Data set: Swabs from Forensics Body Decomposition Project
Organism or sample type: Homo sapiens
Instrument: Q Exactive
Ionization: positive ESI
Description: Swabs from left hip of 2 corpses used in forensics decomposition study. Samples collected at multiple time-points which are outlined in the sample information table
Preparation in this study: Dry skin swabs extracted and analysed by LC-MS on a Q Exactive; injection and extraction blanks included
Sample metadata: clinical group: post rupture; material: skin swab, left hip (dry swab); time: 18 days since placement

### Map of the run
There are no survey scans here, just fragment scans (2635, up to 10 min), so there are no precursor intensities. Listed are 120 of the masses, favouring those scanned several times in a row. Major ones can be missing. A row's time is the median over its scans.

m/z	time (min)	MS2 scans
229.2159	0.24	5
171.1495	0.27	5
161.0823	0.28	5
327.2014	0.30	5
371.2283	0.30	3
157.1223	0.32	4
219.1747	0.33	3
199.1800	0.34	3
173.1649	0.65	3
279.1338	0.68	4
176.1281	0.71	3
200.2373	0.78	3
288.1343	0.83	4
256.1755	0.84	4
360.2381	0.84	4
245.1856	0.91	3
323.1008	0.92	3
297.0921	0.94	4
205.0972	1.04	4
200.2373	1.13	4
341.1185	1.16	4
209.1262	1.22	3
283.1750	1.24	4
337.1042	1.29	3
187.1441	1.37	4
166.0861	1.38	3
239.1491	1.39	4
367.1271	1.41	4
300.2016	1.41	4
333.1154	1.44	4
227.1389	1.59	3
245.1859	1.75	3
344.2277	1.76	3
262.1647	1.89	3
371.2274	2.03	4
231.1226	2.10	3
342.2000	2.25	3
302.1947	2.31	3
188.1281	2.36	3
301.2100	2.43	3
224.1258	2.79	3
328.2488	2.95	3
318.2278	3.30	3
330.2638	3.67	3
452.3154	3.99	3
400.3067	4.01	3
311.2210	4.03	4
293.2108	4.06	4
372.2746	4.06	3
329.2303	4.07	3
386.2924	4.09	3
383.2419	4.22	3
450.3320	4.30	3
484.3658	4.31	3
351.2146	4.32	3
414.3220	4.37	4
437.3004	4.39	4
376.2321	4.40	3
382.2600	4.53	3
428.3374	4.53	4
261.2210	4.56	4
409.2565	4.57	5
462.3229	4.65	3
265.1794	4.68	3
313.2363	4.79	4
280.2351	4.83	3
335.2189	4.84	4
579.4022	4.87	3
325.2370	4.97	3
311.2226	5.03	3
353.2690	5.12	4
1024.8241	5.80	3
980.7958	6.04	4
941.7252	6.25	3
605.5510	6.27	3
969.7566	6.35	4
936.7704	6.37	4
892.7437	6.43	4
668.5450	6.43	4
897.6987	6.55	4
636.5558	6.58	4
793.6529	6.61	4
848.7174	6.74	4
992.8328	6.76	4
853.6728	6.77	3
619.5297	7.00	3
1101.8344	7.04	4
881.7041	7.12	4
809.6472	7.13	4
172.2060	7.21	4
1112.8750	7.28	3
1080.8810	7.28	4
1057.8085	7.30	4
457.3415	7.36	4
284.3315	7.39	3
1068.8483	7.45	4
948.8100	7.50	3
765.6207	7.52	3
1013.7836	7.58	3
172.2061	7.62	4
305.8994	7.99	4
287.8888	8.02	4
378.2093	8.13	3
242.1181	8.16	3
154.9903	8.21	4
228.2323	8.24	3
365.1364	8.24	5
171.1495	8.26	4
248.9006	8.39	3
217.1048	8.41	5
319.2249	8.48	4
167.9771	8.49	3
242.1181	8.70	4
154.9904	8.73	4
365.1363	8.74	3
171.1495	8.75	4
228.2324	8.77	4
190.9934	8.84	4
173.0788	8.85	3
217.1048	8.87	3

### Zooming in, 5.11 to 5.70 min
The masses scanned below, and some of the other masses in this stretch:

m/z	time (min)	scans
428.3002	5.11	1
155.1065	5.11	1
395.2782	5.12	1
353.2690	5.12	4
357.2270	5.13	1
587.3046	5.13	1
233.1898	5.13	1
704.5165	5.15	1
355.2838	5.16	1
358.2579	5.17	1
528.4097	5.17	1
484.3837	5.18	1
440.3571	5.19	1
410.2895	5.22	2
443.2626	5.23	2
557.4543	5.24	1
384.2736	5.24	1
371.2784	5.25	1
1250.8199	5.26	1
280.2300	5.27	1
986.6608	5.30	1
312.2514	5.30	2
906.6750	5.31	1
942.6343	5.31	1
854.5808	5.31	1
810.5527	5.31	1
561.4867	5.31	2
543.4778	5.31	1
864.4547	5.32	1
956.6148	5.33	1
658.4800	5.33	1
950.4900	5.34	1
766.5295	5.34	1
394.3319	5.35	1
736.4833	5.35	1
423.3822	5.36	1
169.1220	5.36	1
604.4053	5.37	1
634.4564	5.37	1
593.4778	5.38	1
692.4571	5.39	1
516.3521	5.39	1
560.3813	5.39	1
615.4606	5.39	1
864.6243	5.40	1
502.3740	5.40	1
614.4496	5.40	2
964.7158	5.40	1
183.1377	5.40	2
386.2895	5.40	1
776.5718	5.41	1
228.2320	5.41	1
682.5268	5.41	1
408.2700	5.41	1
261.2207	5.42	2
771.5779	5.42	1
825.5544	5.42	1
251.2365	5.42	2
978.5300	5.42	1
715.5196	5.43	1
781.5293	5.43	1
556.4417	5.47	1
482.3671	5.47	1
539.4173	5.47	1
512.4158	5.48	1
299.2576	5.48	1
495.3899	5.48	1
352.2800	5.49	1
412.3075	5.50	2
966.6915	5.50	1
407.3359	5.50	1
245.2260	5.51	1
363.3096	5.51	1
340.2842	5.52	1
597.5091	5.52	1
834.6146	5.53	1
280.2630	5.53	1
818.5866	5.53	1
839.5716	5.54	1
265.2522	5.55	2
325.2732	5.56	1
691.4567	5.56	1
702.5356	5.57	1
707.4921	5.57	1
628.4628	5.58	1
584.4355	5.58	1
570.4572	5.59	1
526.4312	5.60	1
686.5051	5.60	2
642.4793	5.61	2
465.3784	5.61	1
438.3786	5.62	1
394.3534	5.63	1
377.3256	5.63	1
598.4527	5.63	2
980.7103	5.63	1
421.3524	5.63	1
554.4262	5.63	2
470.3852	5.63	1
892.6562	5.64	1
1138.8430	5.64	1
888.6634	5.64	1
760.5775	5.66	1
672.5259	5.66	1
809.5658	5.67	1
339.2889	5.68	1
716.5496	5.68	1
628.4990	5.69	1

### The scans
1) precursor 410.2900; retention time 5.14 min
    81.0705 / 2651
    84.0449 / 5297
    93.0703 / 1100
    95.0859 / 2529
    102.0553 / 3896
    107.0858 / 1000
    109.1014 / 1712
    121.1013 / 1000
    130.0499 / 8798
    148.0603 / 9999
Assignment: Ion C23H40NO5+, likely [M+H]+ of C23H39NO5; structure open. Class: Carboxylic acids and derivatives.
Peaks:
148.0603 C5H10NO4+
130.0499 C5H8NO3+
109.1014 C8H13+
107.0858 C8H11+
102.0553 C4H8NO2+
95.0859 C7H11+
93.0703 C7H9+
84.0449 C4H6NO+
81.0705 C6H9+

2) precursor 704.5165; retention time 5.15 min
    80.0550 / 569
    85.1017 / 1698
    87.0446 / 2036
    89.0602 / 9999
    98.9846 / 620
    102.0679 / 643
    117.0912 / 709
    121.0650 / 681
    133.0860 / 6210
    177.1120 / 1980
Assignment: [M+NH4]+ of C34H70O13; a weak lead is CCCCCCCCCCOCCOCCOCCOCCOCCOCCOCCOCCOCCOCCOCCOCCO or something close to it. Class: Organooxygen compounds.
Peaks:
177.1120 C8H17O4+
133.0860 C6H13O3+
121.0650 C8H9O+
117.0912 C6H13O2+
89.0602 C4H9O2+
87.0446 C4H7O2+
85.1017 C6H13+

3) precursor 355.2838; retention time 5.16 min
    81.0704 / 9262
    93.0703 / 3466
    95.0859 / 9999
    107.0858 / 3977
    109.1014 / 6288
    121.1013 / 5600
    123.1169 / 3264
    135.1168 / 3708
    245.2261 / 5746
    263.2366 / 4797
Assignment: Ion C21H39O4+, likely [M+H]+ of C21H38O4; structure open.
Peaks:
263.2366 C18H31O+ (C3H8O3 lost)
245.2261 C18H29+
135.1168 C10H15+
123.1169 C9H15+
109.1014 C8H13+
107.0858 C8H11+
95.0859 C7H11+
93.0703 C7H9+
81.0704 C6H9+

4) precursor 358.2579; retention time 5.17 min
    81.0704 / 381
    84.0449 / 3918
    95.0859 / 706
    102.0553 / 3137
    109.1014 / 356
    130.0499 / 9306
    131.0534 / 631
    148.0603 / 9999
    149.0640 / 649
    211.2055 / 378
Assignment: C19H35NO5, [M+H]+, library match (level 2). SMILES CCCCCCCCCCCCCC(=O)NC(CCC(=O)O)C(=O)O Branching and double-bond position are not determined by this spectrum.
Peaks:
211.2055 C14H27O+
148.0603 C5H10NO4+
130.0499 C5H8NO3+
109.1014 C8H13+
102.0553 C4H8NO2+
95.0859 C7H11+
84.0449 C4H6NO+
81.0704 C6H9+

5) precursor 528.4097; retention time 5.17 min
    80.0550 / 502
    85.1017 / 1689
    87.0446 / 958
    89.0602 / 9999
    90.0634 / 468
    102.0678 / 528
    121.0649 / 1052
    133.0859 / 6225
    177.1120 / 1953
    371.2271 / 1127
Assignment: Ion C26H58NO9+, likely [M+NH4]+ of C26H54O9; structure open. Class: Organooxygen compounds.
Peaks:
371.2271 C16H35O9+
177.1120 C8H17O4+
133.0859 C6H13O3+
121.0649 C8H9O+
89.0602 C4H9O2+
87.0446 C4H7O2+
85.1017 C6H13+
Possible structures for C26H54O9 [M+NH4]+ (probability):
CCCCCCCCCCOCCOCCOCCOCCOCCOCCOCCOCCO, p=0.46
CC(C)CCCCCCCOCCOCCOCCOCCOCCOCCOCCOCCO, p=0.05
other, p=0.49

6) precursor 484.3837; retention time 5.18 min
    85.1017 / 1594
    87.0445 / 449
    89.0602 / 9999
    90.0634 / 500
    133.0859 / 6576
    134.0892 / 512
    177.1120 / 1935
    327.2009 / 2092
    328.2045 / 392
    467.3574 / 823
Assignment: [M+NH4]+ of C24H50O8; a weak lead is CCCCCCCCCCOCCOCCOCCOCCOCCOCCOCCO or something close to it. Class: Organooxygen compounds.
Peaks:
467.3574 C24H51O8+ (NH3 lost)
327.2009 C14H31O8+
177.1120 C8H17O4+
133.0859 C6H13O3+
89.0602 C4H9O2+
87.0445 C4H7O2+
85.1017 C6H13+

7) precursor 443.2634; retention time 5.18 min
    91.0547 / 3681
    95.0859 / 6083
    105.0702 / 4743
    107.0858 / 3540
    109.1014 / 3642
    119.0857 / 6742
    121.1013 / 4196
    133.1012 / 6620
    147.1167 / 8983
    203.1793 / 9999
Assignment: Ion C23H39O8+, likely [M+H]+ of C23H38O8; structure open.
Peaks:
203.1793 C15H23+
147.1167 C11H15+
133.1012 C10H13+
119.0857 C9H11+
109.1014 C8H13+
107.0858 C8H11+
105.0702 C8H9+
95.0859 C7H11+
91.0547 C7H7+
Possible structures for C23H38O8 [M+H]+ (probability):
Cochliobolin E, CC(=O)OCC1C2C(COC3OC(CO)C(O)C(O)C3O)=C(C)C1(C)CCC2C(C)C, p=0.20
other, p=0.80

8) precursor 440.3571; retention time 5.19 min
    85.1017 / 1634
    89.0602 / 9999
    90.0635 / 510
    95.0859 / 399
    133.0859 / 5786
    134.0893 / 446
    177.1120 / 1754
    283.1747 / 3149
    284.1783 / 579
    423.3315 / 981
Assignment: Ion C22H50NO7+, likely [M+NH4]+ of C22H46O7; structure open. Class: Organooxygen compounds.
Peaks:
423.3315 C22H47O7+ (NH3 lost)
283.1747 C12H27O7+
177.1120 C8H17O4+
133.0859 C6H13O3+
89.0602 C4H9O2+
85.1017 C6H13+
Possible structures for C22H46O7 [M+NH4]+ (probability):
CCCCCCCCCCOCCOCCOCCOCCOCCOCCO, p=0.45
CC(C)CCCCCCCOCCOCCOCCOCCOCCOCCO, p=0.06
other, p=0.49

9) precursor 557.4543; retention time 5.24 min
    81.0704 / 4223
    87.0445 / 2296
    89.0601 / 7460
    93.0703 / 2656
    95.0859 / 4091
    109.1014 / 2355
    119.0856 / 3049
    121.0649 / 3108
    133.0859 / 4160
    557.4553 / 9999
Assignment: Ion formula probably C36H61O4+. This spectrum alone may not be enough to confirm it.
Peaks:
557.4553 C36H61O4+ precursor
121.0649 C8H9O+
119.0856 C9H11+
109.1014 C8H13+
95.0859 C7H11+
93.0703 C7H9+
87.0445 C4H7O2+
81.0704 C6H9+

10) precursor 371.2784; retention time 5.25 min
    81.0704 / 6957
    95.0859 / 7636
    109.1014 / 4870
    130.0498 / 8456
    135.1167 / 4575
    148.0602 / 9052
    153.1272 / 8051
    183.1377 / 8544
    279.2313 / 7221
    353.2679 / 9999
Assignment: Ion C21H39O5+, likely [M+H]+ of C21H38O5; structure open.
Peaks:
353.2679 C21H37O4+ (H2O lost)
279.2313 C18H31O2+ (C3H8O3 lost)
183.1377 C11H19O2+
153.1272 C10H17O+
135.1167 C10H15+
109.1014 C8H13+
95.0859 C7H11+
81.0704 C6H9+

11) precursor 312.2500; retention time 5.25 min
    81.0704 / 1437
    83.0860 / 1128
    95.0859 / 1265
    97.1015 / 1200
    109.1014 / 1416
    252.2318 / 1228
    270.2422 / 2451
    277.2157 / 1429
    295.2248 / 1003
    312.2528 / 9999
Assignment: Ion formula probably C18H34NO3+.
Peaks:
312.2528 C18H34NO3+ precursor
277.2157 C18H29O2+ (H2O + NH3 lost)
270.2422 C16H32NO2+ (C2H2O lost)
252.2318 C16H30NO+ (C2H4O2 lost)
109.1014 C8H13+
97.1015 C7H13+
95.0859 C7H11+
83.0860 C6H11+
81.0704 C6H9+

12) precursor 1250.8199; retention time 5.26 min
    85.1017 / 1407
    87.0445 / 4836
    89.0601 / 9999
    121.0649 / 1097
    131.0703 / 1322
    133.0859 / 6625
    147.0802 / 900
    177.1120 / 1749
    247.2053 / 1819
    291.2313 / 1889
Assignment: Fragments with one fitting formula: 121.0649 C8H9O+, 89.0601 C4H9O2+, 87.0445 C4H7O2+, 85.1017 C6H13+. Often a marker: 89.0601 (polyethylene glycol unit); isomers are possible.

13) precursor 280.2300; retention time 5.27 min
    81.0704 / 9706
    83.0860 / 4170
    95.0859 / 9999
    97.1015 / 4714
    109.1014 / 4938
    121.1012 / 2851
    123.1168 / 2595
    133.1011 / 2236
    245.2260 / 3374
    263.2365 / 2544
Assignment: No annotation.

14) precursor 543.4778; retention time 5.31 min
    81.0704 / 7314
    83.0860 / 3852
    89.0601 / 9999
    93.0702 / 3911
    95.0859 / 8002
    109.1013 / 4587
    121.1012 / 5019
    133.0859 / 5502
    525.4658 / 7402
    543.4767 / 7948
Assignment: Ion formula probably C36H63O3+.
Peaks:
543.4767 C36H63O3+ precursor
525.4658 C36H61O2+ (H2O lost)
109.1013 C8H13+
95.0859 C7H11+
93.0702 C7H9+
83.0860 C6H11+
81.0704 C6H9+

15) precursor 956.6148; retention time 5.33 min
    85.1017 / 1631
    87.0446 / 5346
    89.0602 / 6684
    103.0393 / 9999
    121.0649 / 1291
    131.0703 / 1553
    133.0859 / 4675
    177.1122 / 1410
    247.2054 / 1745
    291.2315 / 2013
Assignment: Fragments with one fitting formula: 131.0703 C6H11O3+, 121.0649 C8H9O+, 103.0393 C4H7O3+, 89.0602 C4H9O2+, 87.0446 C4H7O2+, 85.1017 C6H13+. Often a marker: 89.0602 (polyethylene glycol unit); isomers are possible.

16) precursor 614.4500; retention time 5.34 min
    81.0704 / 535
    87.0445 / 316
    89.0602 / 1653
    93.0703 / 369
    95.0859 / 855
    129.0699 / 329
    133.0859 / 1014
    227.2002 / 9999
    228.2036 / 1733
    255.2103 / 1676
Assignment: Ion C30H64NO11+, likely [M+NH4]+ of C30H60O11; structure open.
Peaks:
255.2103 C19H27+
227.2002 C14H27O2+
133.0859 C6H13O3+
95.0859 C7H11+
89.0602 C4H9O2+
81.0704 C6H9+
Possible structures for C30H60O11 [M+NH4]+ (probability):
CCCCCCCCCCCC(=O)OCCOCCOCCOCCOCCOCCOCCOCCOCCO, p=0.49
other, p=0.51

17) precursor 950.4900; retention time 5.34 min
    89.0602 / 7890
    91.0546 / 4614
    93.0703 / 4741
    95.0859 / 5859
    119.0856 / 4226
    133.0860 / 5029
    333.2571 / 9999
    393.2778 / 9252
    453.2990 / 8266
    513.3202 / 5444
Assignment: Fragments with one fitting formula: 133.0860 C6H13O3+, 119.0856 C9H11+, 95.0859 C7H11+, 93.0703 C7H9+, 91.0546 C7H7+, 89.0602 C4H9O2+. Often a marker: 133.0860 (polyethylene glycol unit), 91.0546 (benzyl or tropylium), 89.0602 (polyethylene glycol unit); isomers are possible.

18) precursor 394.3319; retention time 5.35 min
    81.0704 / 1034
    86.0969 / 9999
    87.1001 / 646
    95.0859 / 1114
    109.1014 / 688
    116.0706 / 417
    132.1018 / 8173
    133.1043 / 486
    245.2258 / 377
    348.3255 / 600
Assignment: Tentatively the lipid FA 18:2 amide of leucine (C24H43NO3, [M+H]+).
Peaks:
348.3255 C23H42NO+ (CH2O2 lost)
132.1018 C6H14NO2+
116.0706 C5H10NO2+
109.1014 C8H13+
95.0859 C7H11+
86.0969 C5H12N+
81.0704 C6H9+

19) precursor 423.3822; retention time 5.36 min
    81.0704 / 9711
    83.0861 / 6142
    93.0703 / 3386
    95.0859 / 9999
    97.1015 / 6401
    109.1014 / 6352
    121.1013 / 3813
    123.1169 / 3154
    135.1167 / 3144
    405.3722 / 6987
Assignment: Tentatively the lipid MG 24:1 (C27H52O4, [M+H-H2O]+).
Peaks:
405.3722 C27H49O2+ (H2O lost)
135.1167 C10H15+
123.1169 C9H15+
109.1014 C8H13+
97.1015 C7H13+
95.0859 C7H11+
93.0703 C7H9+
83.0861 C6H11+
81.0704 C6H9+

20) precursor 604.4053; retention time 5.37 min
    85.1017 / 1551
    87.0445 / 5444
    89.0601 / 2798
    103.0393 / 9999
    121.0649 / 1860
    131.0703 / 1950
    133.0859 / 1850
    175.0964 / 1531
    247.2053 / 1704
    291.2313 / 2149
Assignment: [M+NH4]+ of C31H54O10; a weak lead is CCCCCCCCCc1ccc(OCCOCCOCCOCCOCCOCCOCCOCC(=O)O)cc1 or something close to it. Class: Phenol ethers.
Peaks:
291.2313 C19H31O2+
247.2053 C17H27O+
175.0964 C8H15O4+
133.0859 C6H13O3+
131.0703 C6H11O3+
121.0649 C8H9O+
103.0393 C4H7O3+
89.0601 C4H9O2+
87.0445 C4H7O2+
85.1017 C6H13+
Possible structures for C31H54O10 [M+NH4]+ (probability):
CCCCCCCCCc1ccc(OCCOCCOCCOCCOCCOCCOCCOCC(=O)O)cc1, p=0.39
CCC(C)CCC(CC)c1ccc(OCCOCCOCCOCCOCCOCCOCCOCC(=O)O)cc1, p=0.05
CCCCCCC(C)(C)c1ccc(OCCOCCOCCOCCOCCOCCOCCOCC(=O)O)cc1 (in silico), p=0.03
other, p=0.53

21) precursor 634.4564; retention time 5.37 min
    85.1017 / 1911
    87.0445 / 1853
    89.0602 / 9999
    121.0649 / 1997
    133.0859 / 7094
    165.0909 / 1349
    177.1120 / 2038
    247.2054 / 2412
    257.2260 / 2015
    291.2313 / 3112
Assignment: Fragments with one fitting formula: 121.0649 C8H9O+, 89.0602 C4H9O2+, 87.0445 C4H7O2+, 85.1017 C6H13+. Often a marker: 89.0602 (polyethylene glycol unit); isomers are possible.

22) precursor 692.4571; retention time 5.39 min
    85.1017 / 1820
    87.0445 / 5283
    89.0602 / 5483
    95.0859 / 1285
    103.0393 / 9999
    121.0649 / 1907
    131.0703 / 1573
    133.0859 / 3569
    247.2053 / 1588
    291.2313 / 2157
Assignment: [M+NH4]+ of C35H62O12; a weak lead is CCCCCCCCCc1ccc(OCCOCCOCCOCCOCCOCCOCCOCCOCCOCC(=O)O)cc1 or something close to it.
Peaks:
291.2313 C19H31O2+
247.2053 C17H27O+
133.0859 C6H13O3+
131.0703 C6H11O3+
121.0649 C8H9O+
103.0393 C4H7O3+
95.0859 C7H11+
89.0602 C4H9O2+
87.0445 C4H7O2+
85.1017 C6H13+
Possible structures for C35H62O12 [M+NH4]+ (probability):
CCCCCCCCCc1ccc(OCCOCCOCCOCCOCCOCCOCCOCCOCCOCC(=O)O)cc1, p=0.27
CCC(C)CCC(CC)c1ccc(OCCOCCOCCOCCOCCOCCOCCOCCOCCOCC(=O)O)cc1, p=0.03
other, p=0.70

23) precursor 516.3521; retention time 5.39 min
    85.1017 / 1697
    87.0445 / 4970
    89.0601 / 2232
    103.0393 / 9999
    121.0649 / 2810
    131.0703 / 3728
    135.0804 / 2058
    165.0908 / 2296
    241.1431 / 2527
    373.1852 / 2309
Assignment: [M+NH4]+ of C27H46O8; a weak lead is CCCCCCCCCc1ccc(OCCOCCOCCOCCOCCOCC(=O)O)cc1 or something close to it.
Peaks:
373.1852 C18H29O8+
241.1431 C13H21O4+
165.0908 C10H13O2+
135.0804 C9H11O+
131.0703 C6H11O3+
121.0649 C8H9O+
103.0393 C4H7O3+
87.0445 C4H7O2+
85.1017 C6H13+
Possible structures for C27H46O8 [M+NH4]+ (probability):
CCCCCCCCCc1ccc(OCCOCCOCCOCCOCCOCC(=O)O)cc1, p=0.42
CCC(C)CCC(CC)c1ccc(OCCOCCOCCOCCOCCOCC(=O)O)cc1, p=0.08
other, p=0.50

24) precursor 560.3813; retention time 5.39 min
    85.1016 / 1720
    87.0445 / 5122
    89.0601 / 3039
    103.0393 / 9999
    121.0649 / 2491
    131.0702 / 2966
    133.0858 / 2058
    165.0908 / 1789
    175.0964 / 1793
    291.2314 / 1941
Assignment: Fragments with one fitting formula: 121.0649 C8H9O+, 103.0393 C4H7O3+, 89.0601 C4H9O2+, 87.0445 C4H7O2+, 85.1016 C6H13+. Often a marker: 89.0601 (polyethylene glycol unit); isomers are possible. Candidate ion formulas, none certain: C29H54NO9+ 0.17.

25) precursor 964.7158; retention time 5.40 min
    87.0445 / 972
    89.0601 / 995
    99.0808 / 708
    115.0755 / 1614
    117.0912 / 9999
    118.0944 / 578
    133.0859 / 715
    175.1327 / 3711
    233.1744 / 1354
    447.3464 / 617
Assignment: [M+NH4]+ of C48H98O17, probably CC(O)COC(C)COC(C)COC(C)COC(C)COC(C)COC(C)COC(C)COC(C)COC(C)COC(C)COC(C)COC(C)COC(C)COC(C)COC(C)CO. Class: Organooxygen compounds.
Peaks:
447.3464 C28H47O4+
233.1744 C12H25O4+
175.1327 C9H19O3+
133.0859 C6H13O3+
117.0912 C6H13O2+
115.0755 C6H11O2+
99.0808 C6H11O+
89.0601 C4H9O2+
87.0445 C4H7O2+
Possible structures for C48H98O17 [M+NH4]+ (probability):
CC(O)COC(C)COC(C)COC(C)COC(C)COC(C)COC(C)COC(C)COC(C)COC(C)COC(C)COC(C)COC(C)COC(C)COC(C)COC(C)CO, p=0.73
other, p=0.27

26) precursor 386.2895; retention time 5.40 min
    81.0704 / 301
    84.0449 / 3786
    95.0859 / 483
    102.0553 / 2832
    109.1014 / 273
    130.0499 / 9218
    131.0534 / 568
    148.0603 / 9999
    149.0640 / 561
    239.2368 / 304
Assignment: Level 2: C21H39NO5 | [M+H]+ | C(CCCCCCCC)CCCCCCC(=O)NC(CCC(=O)O)C(=O)O Chain, branch and double-bond positions are not determined.
Peaks:
239.2368 C16H31O+
148.0603 C5H10NO4+
130.0499 C5H8NO3+
109.1014 C8H13+
102.0553 C4H8NO2+
95.0859 C7H11+
84.0449 C4H6NO+
81.0704 C6H9+

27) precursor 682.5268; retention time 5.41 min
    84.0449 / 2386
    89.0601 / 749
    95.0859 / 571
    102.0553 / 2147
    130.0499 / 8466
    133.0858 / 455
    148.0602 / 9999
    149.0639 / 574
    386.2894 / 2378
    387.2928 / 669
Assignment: Fragments with one fitting formula: 130.0499 C5H8NO3+, 102.0553 C4H8NO2+, 95.0859 C7H11+, 89.0601 C4H9O2+, 84.0449 C4H6NO+. Often a marker: 84.0449 (glutamate or glutamine fragment); isomers are possible.

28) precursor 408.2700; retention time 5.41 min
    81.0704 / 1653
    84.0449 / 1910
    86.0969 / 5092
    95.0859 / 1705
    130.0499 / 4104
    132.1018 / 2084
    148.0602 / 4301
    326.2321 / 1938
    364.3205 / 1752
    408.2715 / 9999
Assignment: Comes out with scan 26, and together they fit one molecule, C21H39NO5, as [M+H]+ there and [M+Na]+ here. Going by this scan only: [M+Na]+ of C21H39NO5; probably N-Palmitoyl glutamic acid, CCCCCCCCCCCCCCCC(=O)NC(CCC(=O)O)C(=O)O or a near isomer. Class: Carboxylic acids and derivatives. Another ion of the same compound would help confirm this.
Peaks:
408.2715 C21H39NNaO5+ precursor
148.0602 C5H10NO4+
132.1018 C6H14NO2+
130.0499 C5H8NO3+
95.0859 C7H11+
86.0969 C5H12N+
84.0449 C4H6NO+
81.0704 C6H9+

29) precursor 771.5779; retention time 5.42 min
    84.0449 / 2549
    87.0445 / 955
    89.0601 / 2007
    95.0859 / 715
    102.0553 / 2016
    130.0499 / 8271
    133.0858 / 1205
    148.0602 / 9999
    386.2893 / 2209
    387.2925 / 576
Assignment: Fragments with one fitting formula: 130.0499 C5H8NO3+, 102.0553 C4H8NO2+, 95.0859 C7H11+, 89.0601 C4H9O2+, 87.0445 C4H7O2+, 84.0449 C4H6NO+. Often a marker: 89.0601 (polyethylene glycol unit), 84.0449 (glutamate or glutamine fragment); isomers are possible.

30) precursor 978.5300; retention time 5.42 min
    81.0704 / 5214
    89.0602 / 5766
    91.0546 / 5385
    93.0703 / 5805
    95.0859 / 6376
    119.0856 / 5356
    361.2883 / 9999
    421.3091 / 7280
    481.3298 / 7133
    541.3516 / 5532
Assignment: Fragments with one fitting formula: 119.0856 C9H11+, 95.0859 C7H11+, 93.0703 C7H9+, 91.0546 C7H7+, 89.0602 C4H9O2+, 81.0704 C6H9+. Often a marker: 91.0546 (benzyl or tropylium), 89.0602 (polyethylene glycol unit); isomers are possible.

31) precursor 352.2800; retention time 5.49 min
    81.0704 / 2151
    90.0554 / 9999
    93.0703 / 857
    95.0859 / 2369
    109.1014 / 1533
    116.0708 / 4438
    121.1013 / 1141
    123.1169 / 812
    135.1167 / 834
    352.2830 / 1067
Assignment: Fragments with one fitting formula: 135.1167 C10H15+, 123.1169 C9H15+, 116.0708 C5H10NO2+, 109.1014 C8H13+, 95.0859 C7H11+, 93.0703 C7H9+, 90.0554 C3H8NO2+, 81.0704 C6H9+.

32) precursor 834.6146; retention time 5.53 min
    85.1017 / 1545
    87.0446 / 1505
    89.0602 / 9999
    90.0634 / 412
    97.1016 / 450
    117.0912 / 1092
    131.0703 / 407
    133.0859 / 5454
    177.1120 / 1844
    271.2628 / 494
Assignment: [M+NH4]+ of C41H84O15; a weak lead is CCCCCCCCCCCCCOCCOCCOCCOCCOCCOCCOCCOCCOCCOCCOCCOCCOCCOCCO or something close to it. Class: Organooxygen compounds.
Peaks:
271.2628 C17H35O2+
177.1120 C8H17O4+
133.0859 C6H13O3+
131.0703 C6H11O3+
117.0912 C6H13O2+
97.1016 C7H13+
89.0602 C4H9O2+
87.0446 C4H7O2+
85.1017 C6H13+
Possible structures for C41H84O15 [M+NH4]+ (probability):
CCCCCCCCCCCCCOCCOCCOCCOCCOCCOCCOCCOCCOCCOCCOCCOCCOCCOCCO, p=0.37
CC(C)CCCCCCCCCCOCCOCCOCCOCCOCCOCCOCCOCCOCCOCCOCCOCCOCCOCCO, p=0.05
other, p=0.58

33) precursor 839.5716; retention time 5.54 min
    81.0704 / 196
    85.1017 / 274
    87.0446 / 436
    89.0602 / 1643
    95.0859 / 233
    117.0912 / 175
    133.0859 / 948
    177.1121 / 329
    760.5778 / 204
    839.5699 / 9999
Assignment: Appears at about the same time as scan 32, and together they fit one molecule, C41H84O15, as [M+NH4]+ there and [M+Na]+ here. So this ion is probably C41H84NaO15+.
Peaks:
839.5699 C41H84NaO15+ precursor
177.1121 C8H17O4+
133.0859 C6H13O3+
117.0912 C6H13O2+
95.0859 C7H11+
89.0602 C4H9O2+
87.0446 C4H7O2+
85.1017 C6H13+
81.0704 C6H9+

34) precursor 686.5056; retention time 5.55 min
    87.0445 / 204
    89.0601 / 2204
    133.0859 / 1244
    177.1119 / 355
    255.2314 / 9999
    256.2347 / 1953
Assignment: [M+NH4]+ of C34H68O12; a weak lead is CCCCCCCCCCCCCC(=O)OCCOCCOCCOCCOCCOCCOCCOCCOCCOCCO or something close to it. Class: Fatty Acyls.
Peaks:
255.2314 C16H31O2+
133.0859 C6H13O3+
89.0601 C4H9O2+

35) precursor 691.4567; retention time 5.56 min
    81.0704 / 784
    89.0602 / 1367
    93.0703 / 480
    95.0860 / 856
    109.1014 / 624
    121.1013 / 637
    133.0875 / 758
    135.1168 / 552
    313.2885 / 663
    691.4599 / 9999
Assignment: Fragments with one fitting formula: 135.1168 C10H15+, 109.1014 C8H13+, 95.0860 C7H11+, 93.0703 C7H9+, 89.0602 C4H9O2+, 81.0704 C6H9+. Often a marker: 89.0602 (polyethylene glycol unit); isomers are possible.

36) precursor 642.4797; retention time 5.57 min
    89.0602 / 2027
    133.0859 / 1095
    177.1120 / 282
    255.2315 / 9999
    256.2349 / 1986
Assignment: [M+NH4]+ of C32H64O11; a weak lead is CCCCCCCCCCCCCC(=O)OCCOCCOCCOCCOCCOCCOCCOCCOCCO or something close to it. Class: Fatty Acyls.
Peaks:
255.2315 C16H31O2+
133.0859 C6H13O3+
89.0602 C4H9O2+

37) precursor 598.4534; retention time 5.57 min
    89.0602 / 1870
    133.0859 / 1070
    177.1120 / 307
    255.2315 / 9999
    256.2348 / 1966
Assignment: [M+NH4]+ of C30H60O10; a weak lead is CCCCCCCCCCCCCC(=O)OCCOCCOCCOCCOCCOCCOCCOCCO or something close to it. Class: Fatty Acyls.
Peaks:
255.2315 C16H31O2+
133.0859 C6H13O3+
89.0602 C4H9O2+

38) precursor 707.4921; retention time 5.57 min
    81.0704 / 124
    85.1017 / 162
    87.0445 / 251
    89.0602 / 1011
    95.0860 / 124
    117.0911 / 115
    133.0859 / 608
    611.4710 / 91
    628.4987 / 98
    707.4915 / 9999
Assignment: Ion formula probably C35H72NaO12+. Another ion of the same compound would help confirm this.
Peaks:
707.4915 C35H72NaO12+ precursor
133.0859 C6H13O3+
117.0911 C6H13O2+
95.0860 C7H11+
89.0602 C4H9O2+
87.0445 C4H7O2+
85.1017 C6H13+
81.0704 C6H9+

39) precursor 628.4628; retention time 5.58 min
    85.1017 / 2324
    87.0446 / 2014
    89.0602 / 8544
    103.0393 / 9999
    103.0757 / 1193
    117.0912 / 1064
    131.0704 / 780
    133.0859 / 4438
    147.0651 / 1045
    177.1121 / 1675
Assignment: [M+NH4]+ of C31H62O11; a weak lead is CCCCCCCCCCCCCOCCOCCOCCOCCOCCOCCOCCOCCOCC(=O)O or something close to it. Class: Carboxylic acids and derivatives.
Peaks:
177.1121 C8H17O4+
147.0651 C6H11O4+
133.0859 C6H13O3+
131.0704 C6H11O3+
117.0912 C6H13O2+
103.0757 C5H11O2+
103.0393 C4H7O3+
89.0602 C4H9O2+
87.0446 C4H7O2+
85.1017 C6H13+

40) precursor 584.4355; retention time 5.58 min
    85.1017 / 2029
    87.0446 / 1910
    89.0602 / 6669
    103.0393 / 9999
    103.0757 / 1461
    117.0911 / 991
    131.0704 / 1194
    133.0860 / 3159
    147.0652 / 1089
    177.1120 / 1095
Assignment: [M+NH4]+ of C29H58O10; a weak lead is CCCCCCCCCCCCCOCCOCCOCCOCCOCCOCCOCCOCC(=O)O or something close to it. Class: Carboxylic acids and derivatives.
Peaks:
177.1120 C8H17O4+
147.0652 C6H11O4+
133.0860 C6H13O3+
131.0704 C6H11O3+
117.0911 C6H13O2+
103.0757 C5H11O2+
103.0393 C4H7O3+
89.0602 C4H9O2+
87.0446 C4H7O2+
85.1017 C6H13+
Possible structures for C29H58O10 [M+NH4]+ (probability):
CCCCCCCCCCCCCOCCOCCOCCOCCOCCOCCOCCOCC(=O)O, p=0.41
other, p=0.59

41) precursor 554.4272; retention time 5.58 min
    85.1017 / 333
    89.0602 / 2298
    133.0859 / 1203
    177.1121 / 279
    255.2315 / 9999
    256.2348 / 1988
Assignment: [M+NH4]+ of C28H56O9; probably CCCCCCCCCCCCCC(=O)OCCOCCOCCOCCOCCOCCOCCO or a near isomer. Class: Fatty Acyls.
Peaks:
255.2315 C16H31O2+
133.0859 C6H13O3+
89.0602 C4H9O2+

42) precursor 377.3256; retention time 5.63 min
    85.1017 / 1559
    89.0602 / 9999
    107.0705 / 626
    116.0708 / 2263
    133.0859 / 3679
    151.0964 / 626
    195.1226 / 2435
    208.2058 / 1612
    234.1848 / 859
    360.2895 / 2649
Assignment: [M+H]+ of C21H44O5; a weak lead is 2-[2-[2-(2-tridecoxyethoxy)ethoxy]ethoxy]ethanol, CCCCCCCCCCCCCOCCOCCOCCOCCO or something close to it. Class: Organooxygen compounds.
Peaks:
195.1226 C8H19O5+
151.0964 C6H15O4+
107.0705 C4H11O3+
85.1017 C6H13+

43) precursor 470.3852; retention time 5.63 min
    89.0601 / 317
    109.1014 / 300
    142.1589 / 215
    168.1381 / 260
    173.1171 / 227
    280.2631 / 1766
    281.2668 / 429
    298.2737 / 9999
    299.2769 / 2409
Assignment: Candidate ion formulas, none certain: C27H52NO5+ 0.43.

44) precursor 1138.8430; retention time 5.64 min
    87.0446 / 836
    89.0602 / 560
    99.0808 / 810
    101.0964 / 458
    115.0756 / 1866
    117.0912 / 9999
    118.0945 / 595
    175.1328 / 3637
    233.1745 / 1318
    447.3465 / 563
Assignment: Tentatively CC(O)COC(C)COC(C)COC(C)COC(C)COC(C)COC(C)COC(C)COC(C)COC(C)COC(C)COC(C)COC(C)COC(C)COC(C)COC(C)COC(C)COC(C)COC(C)CO (C57H116O20, [M+NH4]+).
Peaks:
447.3465 C28H47O4+
233.1745 C12H25O4+
175.1328 C9H19O3+
117.0912 C6H13O2+
115.0756 C6H11O2+
101.0964 C6H13O+
99.0808 C6H11O+
89.0602 C4H9O2+
87.0446 C4H7O2+
Possible structures for C57H116O20 [M+NH4]+ (probability):
CC(O)COC(C)COC(C)COC(C)COC(C)COC(C)COC(C)COC(C)COC(C)COC(C)COC(C)COC(C)COC(C)COC(C)COC(C)COC(C)COC(C)COC(C)COC(C)CO, p=0.62
other, p=0.38

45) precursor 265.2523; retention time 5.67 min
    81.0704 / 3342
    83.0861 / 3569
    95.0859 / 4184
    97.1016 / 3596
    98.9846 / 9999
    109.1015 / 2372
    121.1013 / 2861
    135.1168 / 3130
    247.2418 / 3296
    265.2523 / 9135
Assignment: The ion is C18H33O+.
Peaks:
265.2523 C18H33O+ precursor
247.2418 C18H31+ (H2O lost)
135.1168 C10H15+
109.1015 C8H13+
97.1016 C7H13+
95.0859 C7H11+
83.0861 C6H11+
81.0704 C6H9+

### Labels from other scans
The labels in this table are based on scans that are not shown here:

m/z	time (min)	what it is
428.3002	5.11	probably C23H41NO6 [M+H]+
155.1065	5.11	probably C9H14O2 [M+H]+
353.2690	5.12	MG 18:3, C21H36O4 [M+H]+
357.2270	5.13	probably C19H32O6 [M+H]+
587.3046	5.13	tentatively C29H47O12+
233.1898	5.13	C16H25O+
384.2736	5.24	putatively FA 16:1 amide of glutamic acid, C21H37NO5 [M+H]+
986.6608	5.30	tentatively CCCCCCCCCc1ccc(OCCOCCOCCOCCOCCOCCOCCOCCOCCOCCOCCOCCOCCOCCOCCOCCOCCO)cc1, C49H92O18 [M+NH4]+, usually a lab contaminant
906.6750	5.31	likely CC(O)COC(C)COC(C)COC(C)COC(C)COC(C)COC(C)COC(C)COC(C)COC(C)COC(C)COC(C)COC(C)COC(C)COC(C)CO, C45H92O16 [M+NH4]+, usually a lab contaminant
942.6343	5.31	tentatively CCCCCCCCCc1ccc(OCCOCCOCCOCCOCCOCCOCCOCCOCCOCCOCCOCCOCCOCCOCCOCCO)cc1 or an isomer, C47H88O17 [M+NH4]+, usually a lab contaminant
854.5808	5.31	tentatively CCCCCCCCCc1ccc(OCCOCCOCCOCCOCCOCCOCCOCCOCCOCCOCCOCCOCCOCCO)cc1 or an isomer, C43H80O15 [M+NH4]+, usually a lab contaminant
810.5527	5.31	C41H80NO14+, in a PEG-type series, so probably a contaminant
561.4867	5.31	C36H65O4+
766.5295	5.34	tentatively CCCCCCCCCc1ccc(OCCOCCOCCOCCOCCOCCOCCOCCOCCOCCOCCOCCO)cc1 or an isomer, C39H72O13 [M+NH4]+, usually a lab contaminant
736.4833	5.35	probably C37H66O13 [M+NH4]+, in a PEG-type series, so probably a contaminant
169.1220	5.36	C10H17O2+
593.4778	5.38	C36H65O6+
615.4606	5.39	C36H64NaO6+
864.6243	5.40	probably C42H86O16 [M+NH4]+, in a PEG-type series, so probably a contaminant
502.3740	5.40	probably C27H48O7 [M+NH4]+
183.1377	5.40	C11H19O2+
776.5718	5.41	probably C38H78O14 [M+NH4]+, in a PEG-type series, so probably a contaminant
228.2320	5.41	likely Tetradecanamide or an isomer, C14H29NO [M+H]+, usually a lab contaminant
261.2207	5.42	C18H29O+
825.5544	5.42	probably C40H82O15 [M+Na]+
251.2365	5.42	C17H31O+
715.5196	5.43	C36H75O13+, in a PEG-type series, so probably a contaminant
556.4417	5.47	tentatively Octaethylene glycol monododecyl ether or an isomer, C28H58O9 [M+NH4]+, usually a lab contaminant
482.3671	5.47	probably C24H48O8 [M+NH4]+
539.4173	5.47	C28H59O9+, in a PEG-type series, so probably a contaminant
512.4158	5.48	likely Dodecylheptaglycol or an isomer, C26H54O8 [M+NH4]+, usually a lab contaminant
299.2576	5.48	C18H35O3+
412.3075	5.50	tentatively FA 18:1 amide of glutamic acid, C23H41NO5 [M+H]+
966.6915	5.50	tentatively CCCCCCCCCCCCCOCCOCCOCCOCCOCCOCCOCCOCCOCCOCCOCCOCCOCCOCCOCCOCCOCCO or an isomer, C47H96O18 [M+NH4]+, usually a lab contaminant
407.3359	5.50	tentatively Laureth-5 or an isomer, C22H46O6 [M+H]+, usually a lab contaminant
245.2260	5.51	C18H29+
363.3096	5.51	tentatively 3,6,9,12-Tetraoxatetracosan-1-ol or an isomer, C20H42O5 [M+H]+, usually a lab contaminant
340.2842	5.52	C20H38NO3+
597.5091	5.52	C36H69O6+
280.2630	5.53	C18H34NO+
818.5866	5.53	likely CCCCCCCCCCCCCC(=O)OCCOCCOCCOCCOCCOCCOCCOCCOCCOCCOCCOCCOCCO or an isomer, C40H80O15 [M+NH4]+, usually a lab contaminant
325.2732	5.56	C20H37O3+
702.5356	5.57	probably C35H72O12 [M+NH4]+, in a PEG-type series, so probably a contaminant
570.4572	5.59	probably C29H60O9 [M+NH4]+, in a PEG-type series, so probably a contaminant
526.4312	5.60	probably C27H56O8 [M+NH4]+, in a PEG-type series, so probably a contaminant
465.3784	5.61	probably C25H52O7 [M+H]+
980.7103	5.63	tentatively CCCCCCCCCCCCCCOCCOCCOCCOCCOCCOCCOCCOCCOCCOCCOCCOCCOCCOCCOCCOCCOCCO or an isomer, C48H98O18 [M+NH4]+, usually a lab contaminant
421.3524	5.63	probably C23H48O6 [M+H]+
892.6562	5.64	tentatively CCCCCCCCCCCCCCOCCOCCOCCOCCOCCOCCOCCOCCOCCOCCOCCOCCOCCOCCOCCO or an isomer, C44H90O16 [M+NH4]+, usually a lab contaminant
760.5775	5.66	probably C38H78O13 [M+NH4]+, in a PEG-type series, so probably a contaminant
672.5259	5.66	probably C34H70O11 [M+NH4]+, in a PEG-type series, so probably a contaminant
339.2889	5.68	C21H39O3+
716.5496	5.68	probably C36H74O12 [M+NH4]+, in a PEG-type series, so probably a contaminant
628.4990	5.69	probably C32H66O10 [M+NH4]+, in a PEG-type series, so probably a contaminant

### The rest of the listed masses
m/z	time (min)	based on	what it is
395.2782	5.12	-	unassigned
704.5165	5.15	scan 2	tentatively CCCCCCCCCCOCCOCCOCCOCCOCCOCCOCCOCCOCCOCCOCCOCCO or an isomer, C34H70O13 [M+NH4]+, usually a lab contaminant
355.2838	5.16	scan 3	probably C21H38O4 [M+H]+
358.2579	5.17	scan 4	putatively CCCCCCCCCCCCCC(=O)NC(CCC(=O)O)C(=O)O or an isomer, C19H35NO5 [M+H]+
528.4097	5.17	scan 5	probably C26H54O9 [M+NH4]+
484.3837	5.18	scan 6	tentatively CCCCCCCCCCOCCOCCOCCOCCOCCOCCOCCO or an isomer, C24H50O8 [M+NH4]+, usually a lab contaminant
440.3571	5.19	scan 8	probably C22H46O7 [M+NH4]+
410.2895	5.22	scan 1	probably C23H39NO5 [M+H]+
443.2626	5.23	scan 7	probably C23H38O8 [M+H]+
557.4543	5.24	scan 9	tentatively C36H61O4+
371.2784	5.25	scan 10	probably C21H38O5 [M+H]+
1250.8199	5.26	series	probably an ethoxylated polymer, in a series with steps of C2H4O
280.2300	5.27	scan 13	unassigned
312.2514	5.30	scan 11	tentatively C18H34NO3+
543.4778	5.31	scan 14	tentatively C36H63O3+
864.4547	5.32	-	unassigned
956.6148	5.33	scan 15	unassigned
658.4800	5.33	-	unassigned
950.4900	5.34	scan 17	unassigned
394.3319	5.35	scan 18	tentatively FA 18:2 amide of leucine, C24H43NO3 [M+H]+
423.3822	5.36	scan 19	tentatively MG 24:1, C27H52O4 [M+H-H2O]+
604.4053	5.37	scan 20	tentatively CCCCCCCCCc1ccc(OCCOCCOCCOCCOCCOCCOCCOCC(=O)O)cc1 or an isomer, C31H54O10 [M+NH4]+, usually a lab contaminant
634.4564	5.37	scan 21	unassigned
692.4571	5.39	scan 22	tentatively CCCCCCCCCc1ccc(OCCOCCOCCOCCOCCOCCOCCOCCOCCOCC(=O)O)cc1 or an isomer, C35H62O12 [M+NH4]+, usually a lab contaminant
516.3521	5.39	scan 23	tentatively CCCCCCCCCc1ccc(OCCOCCOCCOCCOCCOCC(=O)O)cc1 or an isomer, C27H46O8 [M+NH4]+, usually a lab contaminant
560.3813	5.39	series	probably an ethoxylated polymer, in a series with steps of C2H4O
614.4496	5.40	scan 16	probably C30H60O11 [M+NH4]+
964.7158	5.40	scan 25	likely CC(O)COC(C)COC(C)COC(C)COC(C)COC(C)COC(C)COC(C)COC(C)COC(C)COC(C)COC(C)COC(C)COC(C)COC(C)COC(C)CO, C48H98O17 [M+NH4]+, usually a lab contaminant
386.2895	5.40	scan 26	putatively CCCCCCCCCCCCCCCC(=O)NC(CCC(=O)O)C(=O)O or an isomer, C21H39NO5 [M+H]+
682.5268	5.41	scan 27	unassigned
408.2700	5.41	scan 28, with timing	likely N-Palmitoyl glutamic acid or an isomer, C21H39NO5 [M+Na]+, though it may just be [M+Na]+ of the molecule that gives 386.2895 (putatively CCCCCCCCCCCCCCCC(=O)NC(CCC(=O)O)C(=O)O or an isomer)
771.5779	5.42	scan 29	unassigned
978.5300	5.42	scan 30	unassigned
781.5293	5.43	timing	probably [M+Na]+ of the molecule that gives 776.5718 (C38H78O14), in a PEG-type series, so probably a contaminant
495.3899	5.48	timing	probably [M+H]+ of the molecule that gives 512.4158 (likely Dodecylheptaglycol or an isomer), usually a lab contaminant
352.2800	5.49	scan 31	unassigned
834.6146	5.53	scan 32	tentatively CCCCCCCCCCCCCOCCOCCOCCOCCOCCOCCOCCOCCOCCOCCOCCOCCOCCOCCO or an isomer, C41H84O15 [M+NH4]+, usually a lab contaminant
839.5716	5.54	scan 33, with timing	probably [M+Na]+ of the molecule that gives 834.6146 (C41H84O15), usually a lab contaminant
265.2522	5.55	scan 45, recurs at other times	C18H33O+ (perhaps background, or a peak's tail)
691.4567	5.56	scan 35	unassigned
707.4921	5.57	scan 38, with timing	probably [M+Na]+ of the molecule that gives 702.5356 (C35H72O12), in a PEG-type series, so probably a contaminant
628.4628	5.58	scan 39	tentatively CCCCCCCCCCCCCOCCOCCOCCOCCOCCOCCOCCOCCOCC(=O)O or an isomer, C31H62O11 [M+NH4]+, usually a lab contaminant
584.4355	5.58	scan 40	tentatively CCCCCCCCCCCCCOCCOCCOCCOCCOCCOCCOCCOCC(=O)O or an isomer, C29H58O10 [M+NH4]+, usually a lab contaminant
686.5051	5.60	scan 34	tentatively CCCCCCCCCCCCCC(=O)OCCOCCOCCOCCOCCOCCOCCOCCOCCOCCO or an isomer, C34H68O12 [M+NH4]+, usually a lab contaminant
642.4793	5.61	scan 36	tentatively CCCCCCCCCCCCCC(=O)OCCOCCOCCOCCOCCOCCOCCOCCOCCO or an isomer, C32H64O11 [M+NH4]+, usually a lab contaminant
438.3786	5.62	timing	probably [M+NH4]+ of the molecule that gives 421.3524 (C23H48O6)
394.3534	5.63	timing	probably [M+NH4]+ of the molecule that gives 377.3256 (C21H44O5), usually a lab contaminant
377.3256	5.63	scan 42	tentatively 2-[2-[2-(2-tridecoxyethoxy)ethoxy]ethoxy]ethanol or an isomer, C21H44O5 [M+H]+, usually a lab contaminant
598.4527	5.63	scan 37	tentatively CCCCCCCCCCCCCC(=O)OCCOCCOCCOCCOCCOCCOCCOCCO or an isomer, C30H60O10 [M+NH4]+, usually a lab contaminant
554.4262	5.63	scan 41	likely CCCCCCCCCCCCCC(=O)OCCOCCOCCOCCOCCOCCOCCO or an isomer, C28H56O9 [M+NH4]+, usually a lab contaminant
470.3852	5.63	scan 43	unassigned
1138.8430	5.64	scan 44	tentatively CC(O)COC(C)COC(C)COC(C)COC(C)COC(C)COC(C)COC(C)COC(C)COC(C)COC(C)COC(C)COC(C)COC(C)COC(C)COC(C)COC(C)COC(C)COC(C)CO, C57H116O20 [M+NH4]+, usually a lab contaminant
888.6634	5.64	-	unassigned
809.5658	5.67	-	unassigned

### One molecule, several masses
- At 5.41 min, 2 masses probably come from one molecule, C38H78O14, in a PEG-type series, so probably a contaminant: 776.5718 [M+NH4]+ and 781.5293 [M+Na]+.
- At 5.48 min, 2 masses probably come from one molecule, likely Dodecylheptaglycol or an isomer (C26H54O8), usually a lab contaminant: 512.4158 [M+NH4]+ and 495.3899 [M+H]+.
- At 5.53 min, 2 masses probably come from one molecule, tentatively CCCCCCCCCCCCCOCCOCCOCCOCCOCCOCCOCCOCCOCCOCCOCCOCCOCCOCCO or an isomer (C41H84O15), usually a lab contaminant: 834.6146 [M+NH4]+ and 839.5716 [M+Na]+.
- At 5.57 min, 2 masses probably come from one molecule, C35H72O12, in a PEG-type series, so probably a contaminant: 702.5356 [M+NH4]+ and 707.4921 [M+Na]+.
- At 5.63 min, 2 masses probably come from one molecule, tentatively 2-[2-[2-(2-tridecoxyethoxy)ethoxy]ethoxy]ethanol or an isomer (C21H44O5), usually a lab contaminant: 377.3256 [M+H]+ and 394.3534 [M+NH4]+.
- At 5.63 min, 2 masses probably come from one molecule, C23H48O6: 421.3524 [M+H]+ and 438.3786 [M+NH4]+.